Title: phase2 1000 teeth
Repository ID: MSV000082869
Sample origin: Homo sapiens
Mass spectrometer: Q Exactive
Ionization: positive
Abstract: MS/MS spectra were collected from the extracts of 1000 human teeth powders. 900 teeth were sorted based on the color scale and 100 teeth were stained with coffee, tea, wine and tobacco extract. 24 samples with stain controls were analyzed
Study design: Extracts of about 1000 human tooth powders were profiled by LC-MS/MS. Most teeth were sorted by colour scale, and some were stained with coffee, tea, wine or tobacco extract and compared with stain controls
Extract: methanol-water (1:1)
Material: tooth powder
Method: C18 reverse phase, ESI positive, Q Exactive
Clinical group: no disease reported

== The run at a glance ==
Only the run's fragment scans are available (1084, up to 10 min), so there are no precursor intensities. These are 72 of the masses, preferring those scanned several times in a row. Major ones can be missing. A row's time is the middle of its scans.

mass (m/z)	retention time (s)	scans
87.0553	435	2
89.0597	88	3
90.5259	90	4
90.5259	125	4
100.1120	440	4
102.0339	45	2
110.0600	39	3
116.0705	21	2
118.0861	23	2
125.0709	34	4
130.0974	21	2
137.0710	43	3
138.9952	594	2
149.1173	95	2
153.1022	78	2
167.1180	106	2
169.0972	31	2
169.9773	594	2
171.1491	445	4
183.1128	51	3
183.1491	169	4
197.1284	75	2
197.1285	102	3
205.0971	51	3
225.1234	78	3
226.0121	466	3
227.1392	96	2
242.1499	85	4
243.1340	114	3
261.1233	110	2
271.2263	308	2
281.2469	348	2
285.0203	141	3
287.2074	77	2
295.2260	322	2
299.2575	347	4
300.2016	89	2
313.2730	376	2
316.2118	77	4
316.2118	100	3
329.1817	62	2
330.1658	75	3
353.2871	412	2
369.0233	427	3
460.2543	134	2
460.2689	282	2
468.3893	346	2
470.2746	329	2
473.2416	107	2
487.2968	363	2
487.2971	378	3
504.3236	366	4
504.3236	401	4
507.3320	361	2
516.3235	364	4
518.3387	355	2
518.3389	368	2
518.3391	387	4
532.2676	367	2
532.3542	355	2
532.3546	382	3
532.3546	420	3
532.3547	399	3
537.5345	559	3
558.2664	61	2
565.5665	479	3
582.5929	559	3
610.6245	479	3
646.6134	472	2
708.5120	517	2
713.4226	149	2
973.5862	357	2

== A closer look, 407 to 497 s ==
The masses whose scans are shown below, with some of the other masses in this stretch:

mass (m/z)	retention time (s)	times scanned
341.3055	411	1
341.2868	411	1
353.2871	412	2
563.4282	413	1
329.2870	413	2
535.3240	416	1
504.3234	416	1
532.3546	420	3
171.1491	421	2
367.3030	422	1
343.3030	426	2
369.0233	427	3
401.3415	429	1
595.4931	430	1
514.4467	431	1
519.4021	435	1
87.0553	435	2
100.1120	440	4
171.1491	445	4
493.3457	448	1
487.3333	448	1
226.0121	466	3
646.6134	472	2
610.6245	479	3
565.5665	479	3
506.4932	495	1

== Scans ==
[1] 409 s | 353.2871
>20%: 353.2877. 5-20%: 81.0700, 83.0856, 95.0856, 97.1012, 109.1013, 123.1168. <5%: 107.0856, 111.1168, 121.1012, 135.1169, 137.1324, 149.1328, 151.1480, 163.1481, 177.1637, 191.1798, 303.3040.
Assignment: Candidate ion formulas, none certain: C22H41OS+, score 0.50. Low-mass fragments fit 163.1481 C12H19+, 151.1480 C11H19+, 149.1328 C11H17+, 137.1324 C10H17+, 135.1169 C10H15+, 123.1168 C9H15+, 121.1012 C9H13+, 111.1168 C8H15+, 109.1013 C8H13+, 107.0856 C8H11+, 97.1012 C7H13+, 95.0856 C7H11+, 83.0856 C6H11+, 81.0700 C6H9+.

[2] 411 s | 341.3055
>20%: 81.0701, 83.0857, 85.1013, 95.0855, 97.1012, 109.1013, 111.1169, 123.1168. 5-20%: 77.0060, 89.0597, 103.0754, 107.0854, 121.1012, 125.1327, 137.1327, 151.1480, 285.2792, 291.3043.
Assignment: Probably MG 18:0, C21H42O4, as [M+H-H2O]+.
Assigned peaks: 81.0701 = C6H9+ | 83.0857 = C6H11+ | 85.1013 = C6H13+ | 95.0855 = C7H11+ | 97.1012 = C7H13+ | 103.0754 = C5H11O2+ | 107.0854 = C8H11+ | 109.1013 = C8H13+ | 111.1169 = C8H15+ | 121.1012 = C9H13+ | 123.1168 = C9H15+ | 125.1327 = C9H17+ | 137.1327 = C10H17+ | 151.1480 = C11H19+ (loss of C10H22O3) | 285.2792 = C18H37O2+ (loss of C3H4O)

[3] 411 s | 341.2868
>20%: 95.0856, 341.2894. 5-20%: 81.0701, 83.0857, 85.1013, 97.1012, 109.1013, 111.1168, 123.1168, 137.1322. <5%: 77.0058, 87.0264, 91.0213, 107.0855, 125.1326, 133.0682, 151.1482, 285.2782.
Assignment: Candidate ion formulas, none certain: C21H41OS+, score 0.52. Under C21H41OS+: assigned product ions: 151.1482 C11H19+, 137.1322 C10H17+, 133.0682 C6H13OS+, 125.1326 C9H17+, 123.1168 C9H15+, 111.1168 C8H15+, 109.1013 C8H13+, 107.0855 C8H11+, 97.1012 C7H13+, 95.0856 C7H11+, 91.0213 C3H7OS+, 87.0264 C4H7S+, 85.1013 C6H13+, 83.0857 C6H11+, 81.0701 C6H9+, 77.0058 C2H5OS+.

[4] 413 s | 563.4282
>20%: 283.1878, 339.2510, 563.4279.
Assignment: Ion formula probably C32H60NaO6+.
Assigned peaks: 283.1878 = C14H28NaO4+ | 339.2510 = C18H36NaO4+ | 563.4279 = precursor

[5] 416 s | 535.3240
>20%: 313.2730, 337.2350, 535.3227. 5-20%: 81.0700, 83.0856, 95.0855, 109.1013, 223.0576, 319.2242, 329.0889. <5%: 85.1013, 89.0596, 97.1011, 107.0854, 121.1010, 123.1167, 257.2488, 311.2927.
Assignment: Ion formula probably C28H48NaO8+. Another ion of the same compound would help confirm this.
Assigned peaks: 81.0700 = C6H9+ | 83.0856 = C6H11+ | 85.1013 = C6H13+ | 95.0855 = C7H11+ | 97.1011 = C7H13+ | 107.0854 = C8H11+ | 109.1013 = C8H13+ | 121.1010 = C9H13+ | 123.1167 = C9H15+ | 223.0576 = C9H12NaO5+ | 313.2730 = C19H37O3+ | 319.2242 = C18H32NaO3+ | 337.2350 = C18H34NaO4+ (loss of C10H14O4) | 535.3227 = precursor

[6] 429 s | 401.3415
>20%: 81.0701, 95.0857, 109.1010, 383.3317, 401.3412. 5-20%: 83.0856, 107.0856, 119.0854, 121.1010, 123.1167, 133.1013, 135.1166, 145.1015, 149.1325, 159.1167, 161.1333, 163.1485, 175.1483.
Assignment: Composition C27H45O2+; not identified further.
Assigned peaks: 81.0701 = C6H9+ | 83.0856 = C6H11+ | 95.0857 = C7H11+ | 107.0856 = C8H11+ | 109.1010 = C8H13+ | 119.0854 = C9H11+ | 121.1010 = C9H13+ | 123.1167 = C9H15+ | 133.1013 = C10H13+ | 135.1166 = C10H15+ | 145.1015 = C11H13+ | 149.1325 = C11H17+ | 159.1167 = C12H15+ | 161.1333 = C12H17+ | 163.1485 = C12H19+ | 175.1483 = C13H19+ | 383.3317 = C27H43O+ (loss of H2O) | 401.3412 = precursor

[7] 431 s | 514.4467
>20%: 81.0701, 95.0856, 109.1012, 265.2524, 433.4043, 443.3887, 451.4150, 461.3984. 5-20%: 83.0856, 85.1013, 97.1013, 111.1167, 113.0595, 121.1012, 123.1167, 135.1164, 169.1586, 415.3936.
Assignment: Composition C30H60NO5+; not identified further. Class: Fatty Acyls.
Assigned peaks: 81.0701 = C6H9+ | 83.0856 = C6H11+ | 85.1013 = C6H13+ | 95.0856 = C7H11+ | 97.1013 = C7H13+ | 109.1012 = C8H13+ | 111.1167 = C8H15+ | 113.0595 = C6H9O2+ | 121.1012 = C9H13+ | 123.1167 = C9H15+ | 135.1164 = C10H15+ | 169.1586 = C11H21O+ | 265.2524 = C18H33O+ | 415.3936 = C29H51O+ | 433.4043 = C29H53O2+ | 443.3887 = C30H51O2+ | 451.4150 = C29H55O3+ (loss of CH5NO2) | 461.3984 = C30H53O3+ (loss of 2 H2O + NH3)

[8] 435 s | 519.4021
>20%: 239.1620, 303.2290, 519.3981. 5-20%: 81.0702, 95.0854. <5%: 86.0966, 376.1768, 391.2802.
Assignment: Likely formula C30H56O5 ([M+Na]+, ion C30H56NaO5+). Another ion of the same compound would help confirm this.
Assigned peaks: 81.0702 = C6H9+ | 95.0854 = C7H11+ | 239.1620 = C12H24NaO3+ | 303.2290 = C18H32NaO2+ | 391.2802 = C22H40NaO4+ (loss of C8H16O) | 519.3981 = precursor

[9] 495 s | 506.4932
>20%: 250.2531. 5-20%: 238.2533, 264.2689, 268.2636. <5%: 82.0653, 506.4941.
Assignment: Likely formula C33H65NO3 ([M+H-H2O]+, ion C33H64NO2+). Class: Sphingolipids.
Assigned peaks: 82.0653 = C5H8N+ | 238.2533 = C16H32N+ | 250.2531 = C17H32N+ | 264.2689 = C18H34N+ | 268.2636 = C17H34NO+ | 506.4941 = precursor

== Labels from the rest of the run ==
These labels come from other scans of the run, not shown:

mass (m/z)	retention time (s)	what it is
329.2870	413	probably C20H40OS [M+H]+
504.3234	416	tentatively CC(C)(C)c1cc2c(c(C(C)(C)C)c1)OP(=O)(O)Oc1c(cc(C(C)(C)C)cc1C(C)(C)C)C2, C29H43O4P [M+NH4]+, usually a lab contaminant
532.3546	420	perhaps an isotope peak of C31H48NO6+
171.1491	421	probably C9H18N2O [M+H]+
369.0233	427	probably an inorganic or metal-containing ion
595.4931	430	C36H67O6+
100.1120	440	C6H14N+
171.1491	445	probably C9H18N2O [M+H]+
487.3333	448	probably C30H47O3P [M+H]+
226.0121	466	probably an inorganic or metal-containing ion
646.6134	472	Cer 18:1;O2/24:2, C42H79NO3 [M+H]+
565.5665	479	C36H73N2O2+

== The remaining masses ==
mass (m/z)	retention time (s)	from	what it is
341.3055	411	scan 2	likely MG 18:0, C21H42O4 [M+H-H2O]+
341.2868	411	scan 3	not assigned
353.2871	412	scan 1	not assigned
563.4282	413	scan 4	tentatively C32H60NaO6+
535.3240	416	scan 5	tentatively C28H48NaO8+
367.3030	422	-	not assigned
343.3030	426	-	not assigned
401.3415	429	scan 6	C27H45O2+
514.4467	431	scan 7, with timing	probably [M+NH4]+ of the molecule that gives 519.4021 (C30H56O5)
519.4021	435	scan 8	probably C30H56O5 [M+Na]+
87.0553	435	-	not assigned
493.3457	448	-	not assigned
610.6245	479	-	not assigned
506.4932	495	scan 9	probably C33H65NO3 [M+H-H2O]+

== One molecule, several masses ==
- At 435 s, 2 masses probably come from one molecule, C30H56O5: 519.4021 [M+Na]+ and 514.4467 [M+NH4]+.